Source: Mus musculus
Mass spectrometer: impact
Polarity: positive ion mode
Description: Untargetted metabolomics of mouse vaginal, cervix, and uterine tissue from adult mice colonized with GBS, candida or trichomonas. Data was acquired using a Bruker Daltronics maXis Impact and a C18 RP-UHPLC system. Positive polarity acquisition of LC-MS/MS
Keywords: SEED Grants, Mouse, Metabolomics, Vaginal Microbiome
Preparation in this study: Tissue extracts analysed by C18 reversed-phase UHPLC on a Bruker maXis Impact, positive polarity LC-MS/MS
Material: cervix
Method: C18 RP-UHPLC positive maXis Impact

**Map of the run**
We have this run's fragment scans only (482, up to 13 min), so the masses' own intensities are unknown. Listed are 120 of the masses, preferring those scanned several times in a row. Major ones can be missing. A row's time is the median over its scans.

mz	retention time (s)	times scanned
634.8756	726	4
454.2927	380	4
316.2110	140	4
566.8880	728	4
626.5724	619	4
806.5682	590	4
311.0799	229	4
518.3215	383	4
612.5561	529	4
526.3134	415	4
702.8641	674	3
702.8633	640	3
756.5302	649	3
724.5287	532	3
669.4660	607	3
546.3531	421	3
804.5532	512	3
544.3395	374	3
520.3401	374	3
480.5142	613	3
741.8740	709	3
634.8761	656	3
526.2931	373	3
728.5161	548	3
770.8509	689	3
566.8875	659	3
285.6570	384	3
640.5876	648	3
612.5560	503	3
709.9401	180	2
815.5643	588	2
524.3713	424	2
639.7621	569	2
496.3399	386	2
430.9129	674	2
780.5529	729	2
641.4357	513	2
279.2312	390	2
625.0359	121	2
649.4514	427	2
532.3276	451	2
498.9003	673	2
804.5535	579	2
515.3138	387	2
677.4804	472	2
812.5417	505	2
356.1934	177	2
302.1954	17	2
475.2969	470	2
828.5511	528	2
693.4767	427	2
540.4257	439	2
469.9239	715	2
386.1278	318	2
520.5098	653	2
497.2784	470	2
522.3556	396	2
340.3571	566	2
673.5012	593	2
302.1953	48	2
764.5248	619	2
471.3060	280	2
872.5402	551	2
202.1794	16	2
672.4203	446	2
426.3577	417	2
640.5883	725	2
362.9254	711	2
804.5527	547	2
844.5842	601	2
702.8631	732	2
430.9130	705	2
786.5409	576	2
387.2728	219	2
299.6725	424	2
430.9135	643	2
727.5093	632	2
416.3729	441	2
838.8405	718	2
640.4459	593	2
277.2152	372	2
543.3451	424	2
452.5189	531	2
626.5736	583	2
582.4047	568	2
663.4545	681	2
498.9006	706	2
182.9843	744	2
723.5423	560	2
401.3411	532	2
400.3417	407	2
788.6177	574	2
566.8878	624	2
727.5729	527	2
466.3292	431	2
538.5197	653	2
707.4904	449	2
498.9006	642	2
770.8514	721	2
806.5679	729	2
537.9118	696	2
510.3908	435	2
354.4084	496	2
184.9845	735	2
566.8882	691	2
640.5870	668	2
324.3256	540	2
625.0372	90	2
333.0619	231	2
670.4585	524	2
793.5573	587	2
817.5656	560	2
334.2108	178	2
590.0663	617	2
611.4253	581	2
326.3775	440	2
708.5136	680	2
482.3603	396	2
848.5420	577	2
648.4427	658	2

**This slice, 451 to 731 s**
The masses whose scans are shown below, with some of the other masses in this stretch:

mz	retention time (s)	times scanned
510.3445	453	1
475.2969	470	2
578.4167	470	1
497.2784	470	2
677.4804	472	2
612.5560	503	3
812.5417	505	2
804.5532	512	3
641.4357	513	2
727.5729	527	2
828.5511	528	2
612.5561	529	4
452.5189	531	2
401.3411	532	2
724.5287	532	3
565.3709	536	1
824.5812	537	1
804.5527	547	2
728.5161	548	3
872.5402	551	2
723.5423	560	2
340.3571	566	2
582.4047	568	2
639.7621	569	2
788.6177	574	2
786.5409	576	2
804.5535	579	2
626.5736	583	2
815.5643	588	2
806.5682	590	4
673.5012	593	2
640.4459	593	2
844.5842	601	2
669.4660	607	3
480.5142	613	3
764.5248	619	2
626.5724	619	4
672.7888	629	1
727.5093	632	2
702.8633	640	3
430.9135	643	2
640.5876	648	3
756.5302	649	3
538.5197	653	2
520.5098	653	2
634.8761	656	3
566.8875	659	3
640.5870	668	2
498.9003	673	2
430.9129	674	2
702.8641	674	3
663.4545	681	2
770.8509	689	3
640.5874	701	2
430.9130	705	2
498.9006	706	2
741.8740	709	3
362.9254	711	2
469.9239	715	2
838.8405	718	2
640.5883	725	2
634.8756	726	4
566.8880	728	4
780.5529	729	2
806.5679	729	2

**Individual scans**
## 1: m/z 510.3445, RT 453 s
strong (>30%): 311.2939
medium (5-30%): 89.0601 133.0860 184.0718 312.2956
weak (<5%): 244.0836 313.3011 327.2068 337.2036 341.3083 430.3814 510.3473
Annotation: Low-mass fragments fit 133.0860 C6H13O3+, 89.0601 C4H9O2+.

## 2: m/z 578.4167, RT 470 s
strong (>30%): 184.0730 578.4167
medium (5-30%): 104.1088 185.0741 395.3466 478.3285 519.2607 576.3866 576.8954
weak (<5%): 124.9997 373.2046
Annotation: Likely formula C30H60NO7P ([M+H]+, ion C30H61NO7P+). Likely class: Glycerophospholipids. A better scan would help confirm this.
Peak assignments:
124.9997: C2H6O4P+
478.3285: C24H49NO6P+
578.4167: precursor

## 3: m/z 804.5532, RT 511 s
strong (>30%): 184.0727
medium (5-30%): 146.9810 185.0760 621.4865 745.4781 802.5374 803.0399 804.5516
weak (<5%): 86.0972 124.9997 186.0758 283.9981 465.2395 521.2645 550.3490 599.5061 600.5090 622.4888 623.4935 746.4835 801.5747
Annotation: [M+H]+ of PC 38:7, C46H78NO8P.
Peak assignments:
745.4781: C43H70O8P+
804.5516: precursor

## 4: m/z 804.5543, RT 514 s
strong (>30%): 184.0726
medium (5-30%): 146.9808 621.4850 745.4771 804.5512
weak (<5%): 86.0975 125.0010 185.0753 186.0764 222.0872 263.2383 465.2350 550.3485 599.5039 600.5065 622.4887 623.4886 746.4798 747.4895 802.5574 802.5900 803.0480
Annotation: [M+H]+ of PC 38:7, C46H78NO8P.
Peak assignments:
745.4771: C43H70O8P+
804.5512: precursor

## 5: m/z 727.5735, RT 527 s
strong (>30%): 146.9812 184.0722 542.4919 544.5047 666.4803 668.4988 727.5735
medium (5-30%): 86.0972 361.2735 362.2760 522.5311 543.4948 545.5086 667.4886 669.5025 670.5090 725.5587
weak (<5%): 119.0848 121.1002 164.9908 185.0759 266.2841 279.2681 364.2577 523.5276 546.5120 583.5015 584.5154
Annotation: The ion is C39H81N2NaO6P+.
Peak assignments:
86.0972: C5H12N+
146.9812: C2H5NaO4P+
279.2681: C19H35O+
544.5047: C34H67NNaO2+
668.4988: C36H72NNaO6P+
727.5735: precursor

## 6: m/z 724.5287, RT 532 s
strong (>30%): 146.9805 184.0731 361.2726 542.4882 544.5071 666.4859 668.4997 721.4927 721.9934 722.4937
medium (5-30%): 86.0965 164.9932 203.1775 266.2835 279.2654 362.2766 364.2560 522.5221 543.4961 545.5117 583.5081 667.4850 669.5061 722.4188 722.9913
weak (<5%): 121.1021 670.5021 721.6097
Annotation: The ion is C41H75NO7P+.
Peak assignments:
86.0965: C5H12N+
266.2835: C18H36N+
361.2726: C23H37O3+
522.5221: C34H68NO2+
544.5071: C36H66NO2+
583.5081: C39H67O3+
666.4859: C38H69NO6P+
668.4997: C38H71NO6P+
669.5061: C38H72NO6P+•

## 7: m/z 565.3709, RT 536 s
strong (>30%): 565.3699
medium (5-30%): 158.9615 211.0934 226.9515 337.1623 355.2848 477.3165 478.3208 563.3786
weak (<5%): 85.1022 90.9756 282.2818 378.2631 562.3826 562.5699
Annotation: Tentative composition C30H54NaO8+.

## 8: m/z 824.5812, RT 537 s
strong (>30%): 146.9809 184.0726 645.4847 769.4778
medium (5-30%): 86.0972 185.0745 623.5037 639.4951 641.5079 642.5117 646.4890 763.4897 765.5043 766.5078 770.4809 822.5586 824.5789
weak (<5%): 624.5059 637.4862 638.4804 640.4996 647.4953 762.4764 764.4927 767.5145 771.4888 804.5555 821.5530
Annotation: Likely formula C46H82NO9P ([M+H]+, ion C46H83NO9P+). Likely class: Glycerophospholipids.
Peak assignments:
86.0972: C5H12N+
623.5037: C41H67O4+
765.5043: C43H74O9P+
824.5789: precursor

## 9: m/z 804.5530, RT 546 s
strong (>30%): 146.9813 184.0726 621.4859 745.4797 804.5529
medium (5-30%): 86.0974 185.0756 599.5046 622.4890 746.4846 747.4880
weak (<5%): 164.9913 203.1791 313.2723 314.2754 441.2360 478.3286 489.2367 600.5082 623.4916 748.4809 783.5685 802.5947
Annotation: The ion is C44H80NNaO8P+.
Peak assignments:
146.9813: C2H5NaO4P+
313.2723: C19H37O3+
599.5046: C39H67O4+
745.4797: C41H71NaO8P+
804.5529: precursor

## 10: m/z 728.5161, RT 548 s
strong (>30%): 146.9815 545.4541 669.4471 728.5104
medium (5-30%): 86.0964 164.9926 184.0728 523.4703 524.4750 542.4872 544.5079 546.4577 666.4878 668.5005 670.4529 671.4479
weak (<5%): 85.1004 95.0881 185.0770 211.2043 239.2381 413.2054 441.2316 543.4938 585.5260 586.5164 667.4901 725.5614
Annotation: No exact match. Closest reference: PC 34:1 ([M+Na]+ 782.5670), shifted by -54.0470 (-C4H6). (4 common, 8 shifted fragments) So [M+Na]+ of C38H76NO8P. The formula is firmer than the structure.
Peak assignments:
85.1004: C6H13+
86.0964: C5H12N+
146.9815: C2H5NaO4P+
413.2054: C19H35NaO6P+
669.4471: C35H67NaO8P+

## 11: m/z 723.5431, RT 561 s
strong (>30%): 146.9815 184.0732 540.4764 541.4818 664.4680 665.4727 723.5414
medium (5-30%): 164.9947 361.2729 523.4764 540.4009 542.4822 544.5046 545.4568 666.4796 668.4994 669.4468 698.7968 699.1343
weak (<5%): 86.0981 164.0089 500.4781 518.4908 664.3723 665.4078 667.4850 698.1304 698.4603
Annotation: Likely formula C39H77N2O6P ([M+Na]+, ion C39H77N2NaO6P+). Likely class: Sphingolipids.
Peak assignments:
146.9815: C2H5NaO4P+
164.0089: C2H8NNaO4P+
544.5046: C34H67NNaO2+
664.4680: C36H68NNaO6P+
723.5414: precursor

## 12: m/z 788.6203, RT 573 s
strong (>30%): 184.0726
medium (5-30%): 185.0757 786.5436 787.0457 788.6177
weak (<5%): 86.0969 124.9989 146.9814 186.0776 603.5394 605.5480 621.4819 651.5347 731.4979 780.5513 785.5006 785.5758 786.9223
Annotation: Likely formula C44H86NO8P ([M+H]+, ion C44H87NO8P+).

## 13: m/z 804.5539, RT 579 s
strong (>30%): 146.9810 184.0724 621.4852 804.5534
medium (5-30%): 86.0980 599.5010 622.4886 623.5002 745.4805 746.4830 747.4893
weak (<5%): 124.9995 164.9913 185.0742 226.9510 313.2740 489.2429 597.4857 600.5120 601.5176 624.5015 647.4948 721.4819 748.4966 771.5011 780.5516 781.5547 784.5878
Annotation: The ion is C44H80NNaO8P+. Likely class: Glycerophospholipids.
Peak assignments:
146.9810: C2H5NaO4P+
313.2740: C19H37O3+
746.4830: C41H72NaO8P+•
804.5534: precursor

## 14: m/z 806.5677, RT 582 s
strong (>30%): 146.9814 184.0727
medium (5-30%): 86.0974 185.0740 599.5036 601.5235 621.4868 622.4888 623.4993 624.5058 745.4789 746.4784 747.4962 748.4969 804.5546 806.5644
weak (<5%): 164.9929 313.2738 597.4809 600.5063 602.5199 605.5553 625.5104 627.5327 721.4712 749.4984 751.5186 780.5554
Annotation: Likely formula C46H80NO8P ([M+H]+, ion C46H81NO8P+). Likely class: Glycerophospholipids.
Peak assignments:
599.5036: C39H67O4+
623.4993: C34H72O7P+
747.4962: C43H72O8P+
806.5644: precursor

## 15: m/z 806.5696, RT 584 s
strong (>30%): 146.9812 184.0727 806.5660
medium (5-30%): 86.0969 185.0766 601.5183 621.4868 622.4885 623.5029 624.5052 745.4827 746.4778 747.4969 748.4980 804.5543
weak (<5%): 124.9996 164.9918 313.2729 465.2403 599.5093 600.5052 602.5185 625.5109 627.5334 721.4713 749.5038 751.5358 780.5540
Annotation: Likely formula C46H80NO8P ([M+H]+, ion C46H81NO8P+).
Peak assignments:
86.0969: C5H12N+
601.5183: C39H69O4+
747.4969: C43H72O8P+
806.5660: precursor

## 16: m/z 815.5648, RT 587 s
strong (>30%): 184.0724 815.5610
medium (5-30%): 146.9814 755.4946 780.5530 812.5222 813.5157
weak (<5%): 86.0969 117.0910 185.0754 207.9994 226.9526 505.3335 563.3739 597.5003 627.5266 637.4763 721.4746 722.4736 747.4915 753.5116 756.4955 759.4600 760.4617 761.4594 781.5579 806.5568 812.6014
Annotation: Low-mass fragments fit 117.0910 C6H13O2+, 86.0969 C5H12N+.

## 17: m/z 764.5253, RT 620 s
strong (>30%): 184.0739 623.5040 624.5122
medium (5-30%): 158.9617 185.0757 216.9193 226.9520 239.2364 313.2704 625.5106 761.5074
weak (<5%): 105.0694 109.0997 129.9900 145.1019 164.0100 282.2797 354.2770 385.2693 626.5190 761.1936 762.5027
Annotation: The ion is C43H75NO8P+. Likely class: Glycerophospholipids.
Peak assignments:
239.2364: C16H31O+
354.2770: C17H41NO4P+
385.2693: C18H42O6P+
623.5040: C41H67O4+
624.5122: C37H71NO4P+

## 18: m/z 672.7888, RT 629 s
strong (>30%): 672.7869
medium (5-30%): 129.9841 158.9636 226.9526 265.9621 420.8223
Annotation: Likely inorganic or metal-containing ion.

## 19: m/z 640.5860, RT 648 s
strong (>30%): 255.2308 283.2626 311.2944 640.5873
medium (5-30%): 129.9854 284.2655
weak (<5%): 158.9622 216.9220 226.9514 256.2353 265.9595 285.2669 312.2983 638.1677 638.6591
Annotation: Tentative composition C39H78NO5+.
Peak assignments:
255.2308: C16H31O2+
283.2626: C18H35O2+
311.2944: C20H39O2+
640.5873: precursor

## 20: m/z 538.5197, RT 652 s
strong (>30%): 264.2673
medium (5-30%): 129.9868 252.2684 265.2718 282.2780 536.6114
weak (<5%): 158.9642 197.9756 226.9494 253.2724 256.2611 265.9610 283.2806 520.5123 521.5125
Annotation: Lipid: Cer 18:1;O2/16:0 (C34H67NO3, [M+H]+).
Peak assignments:
252.2684: C17H34N+
264.2673: C18H34N+
282.2780: C18H36NO+

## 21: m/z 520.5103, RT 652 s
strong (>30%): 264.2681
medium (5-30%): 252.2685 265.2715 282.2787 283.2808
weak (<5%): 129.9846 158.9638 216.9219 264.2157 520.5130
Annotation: Elutes with scan 20, and the two masses fit one molecule, C34H67NO3, as [M+H]+ there and [M+H-H2O]+ here. [M+H-H2O]+ of Cer 18:1;O2/16:0, C34H67NO3 (rule-based lipid annotation). Double-bond positions are not determined.
Peak assignments:
252.2685: C17H34N+
264.2681: C18H34N+
282.2787: C18H36NO+
520.5130: precursor

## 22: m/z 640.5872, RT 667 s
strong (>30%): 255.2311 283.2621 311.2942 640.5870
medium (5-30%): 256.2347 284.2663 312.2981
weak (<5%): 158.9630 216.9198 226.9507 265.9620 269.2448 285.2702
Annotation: Tentative composition C39H78NO5+.
Peak assignments:
255.2311: C16H31O2+
283.2621: C18H35O2+
311.2942: C20H39O2+
640.5870: precursor

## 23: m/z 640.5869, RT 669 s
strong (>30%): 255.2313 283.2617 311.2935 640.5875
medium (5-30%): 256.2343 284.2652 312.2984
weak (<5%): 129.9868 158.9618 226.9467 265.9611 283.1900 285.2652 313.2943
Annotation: Tentative composition C39H78NO5+.
Peak assignments:
255.2313: C16H31O2+
283.2617: C18H35O2+
311.2935: C20H39O2+
640.5875: precursor

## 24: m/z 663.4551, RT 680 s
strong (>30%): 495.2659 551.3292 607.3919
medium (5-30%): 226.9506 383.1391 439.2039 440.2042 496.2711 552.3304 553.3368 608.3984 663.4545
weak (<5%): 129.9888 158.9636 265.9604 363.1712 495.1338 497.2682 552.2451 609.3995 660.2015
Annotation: Tris(2,4-di-tert-butylphenyl)phosphate, C42H63O4P, [M+H]+, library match (level 2). SMILES CC(C)(C)c1ccc(OP(=O)(Oc2ccc(C(C)(C)C)cc2C(C)(C)C)Oc2ccc(C(C)(C)C)cc2C(C)(C)C)c(C(C)(C)C)c1 Stereochemistry is not determined.
Peak assignments:
383.1391: C22H24O4P+
439.2039: C26H32O4P+
495.2659: C30H40O4P+
551.3292: C34H48O4P+
607.3919: C38H56O4P+
608.3984: C38H57O4P+•
663.4545: precursor

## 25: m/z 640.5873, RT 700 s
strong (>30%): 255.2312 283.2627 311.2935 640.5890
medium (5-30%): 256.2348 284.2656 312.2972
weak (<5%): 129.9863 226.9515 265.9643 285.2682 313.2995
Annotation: Tentative composition C39H78NO5+.
Peak assignments:
255.2312: C16H31O2+
283.2627: C18H35O2+
311.2935: C20H39O2+
640.5890: precursor

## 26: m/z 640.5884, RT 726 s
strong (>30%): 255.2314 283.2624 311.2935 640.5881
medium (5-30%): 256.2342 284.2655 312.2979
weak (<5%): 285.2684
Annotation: Tentative composition C39H78NO5+.
Peak assignments:
255.2314: C16H31O2+
283.2624: C18H35O2+
311.2935: C20H39O2+
640.5881: precursor

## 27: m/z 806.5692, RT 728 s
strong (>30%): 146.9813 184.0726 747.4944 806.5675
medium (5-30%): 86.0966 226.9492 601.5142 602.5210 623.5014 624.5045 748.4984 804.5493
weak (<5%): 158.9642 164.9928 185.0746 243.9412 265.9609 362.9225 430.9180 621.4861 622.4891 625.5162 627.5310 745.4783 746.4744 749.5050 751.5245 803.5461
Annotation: Likely formula C46H80NO8P ([M+H]+, ion C46H81NO8P+). Likely class: Glycerophospholipids.
Peak assignments:
86.0966: C5H12N+
747.4944: C43H72O8P+
806.5675: precursor

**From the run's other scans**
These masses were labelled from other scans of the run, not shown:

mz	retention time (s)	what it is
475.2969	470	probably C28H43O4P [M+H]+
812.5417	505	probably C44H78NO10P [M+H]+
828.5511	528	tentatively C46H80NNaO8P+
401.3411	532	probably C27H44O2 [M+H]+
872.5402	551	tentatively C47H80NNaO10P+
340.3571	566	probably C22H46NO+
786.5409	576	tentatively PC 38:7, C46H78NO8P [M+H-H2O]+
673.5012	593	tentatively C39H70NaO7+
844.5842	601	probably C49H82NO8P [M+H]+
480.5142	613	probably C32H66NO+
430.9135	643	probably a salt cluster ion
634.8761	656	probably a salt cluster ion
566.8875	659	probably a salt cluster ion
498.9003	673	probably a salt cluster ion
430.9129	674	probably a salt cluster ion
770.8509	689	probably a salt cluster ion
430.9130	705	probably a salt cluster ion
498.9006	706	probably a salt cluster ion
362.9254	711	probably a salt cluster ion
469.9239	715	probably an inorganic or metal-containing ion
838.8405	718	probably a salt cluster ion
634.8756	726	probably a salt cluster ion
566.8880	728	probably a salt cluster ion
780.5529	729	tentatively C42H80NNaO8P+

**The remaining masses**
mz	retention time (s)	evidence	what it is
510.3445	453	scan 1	unassigned
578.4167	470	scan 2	probably C30H60NO7P [M+H]+
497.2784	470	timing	probably [M+Na]+ of the molecule that gives 475.2969 (C28H43O4P)
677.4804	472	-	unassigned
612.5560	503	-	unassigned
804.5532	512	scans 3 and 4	PC 38:7, C46H78NO8P [M+H]+
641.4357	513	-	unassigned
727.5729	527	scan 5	C39H81N2NaO6P+
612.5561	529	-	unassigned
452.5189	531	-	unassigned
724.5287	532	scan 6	C41H75NO7P+
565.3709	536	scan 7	tentatively C30H54NaO8+
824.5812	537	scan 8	probably C46H82NO9P [M+H]+
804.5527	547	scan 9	C44H80NNaO8P+
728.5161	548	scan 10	probably C38H76NO8P [M+Na]+
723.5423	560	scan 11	probably C39H77N2O6P [M+Na]+
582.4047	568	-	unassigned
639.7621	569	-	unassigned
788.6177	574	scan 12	probably C44H86NO8P [M+H]+
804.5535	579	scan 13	C44H80NNaO8P+
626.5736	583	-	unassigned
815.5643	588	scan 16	unassigned
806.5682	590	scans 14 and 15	probably C46H80NO8P [M+H]+
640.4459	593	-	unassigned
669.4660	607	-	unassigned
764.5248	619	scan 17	C43H75NO8P+
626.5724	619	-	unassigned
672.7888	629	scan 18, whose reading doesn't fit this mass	unassigned
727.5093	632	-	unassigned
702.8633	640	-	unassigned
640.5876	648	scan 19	tentatively C39H78NO5+
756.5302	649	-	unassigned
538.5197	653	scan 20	Cer 18:1;O2/16:0, C34H67NO3 [M+H]+
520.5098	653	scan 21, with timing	probably [M+H-H2O]+ of the molecule that gives 538.5197 (Cer 18:1;O2/16:0)
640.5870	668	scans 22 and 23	tentatively C39H78NO5+
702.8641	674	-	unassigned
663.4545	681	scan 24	putatively Tris(2,4-di-tert-butylphenyl)phosphate, C42H63O4P [M+H]+, usually a lab contaminant
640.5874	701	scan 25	tentatively C39H78NO5+
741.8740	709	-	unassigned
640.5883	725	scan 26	tentatively C39H78NO5+
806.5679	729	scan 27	probably C46H80NO8P [M+H]+

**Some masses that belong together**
- At 470 s, 2 masses probably come from one molecule, C28H43O4P: 475.2969 [M+H]+ and 497.2784 [M+Na]+.
- At 653 s, 2 masses probably come from one molecule, Cer 18:1;O2/16:0 (C34H67NO3): 538.5197 [M+H]+ and 520.5098 [M+H-H2O]+.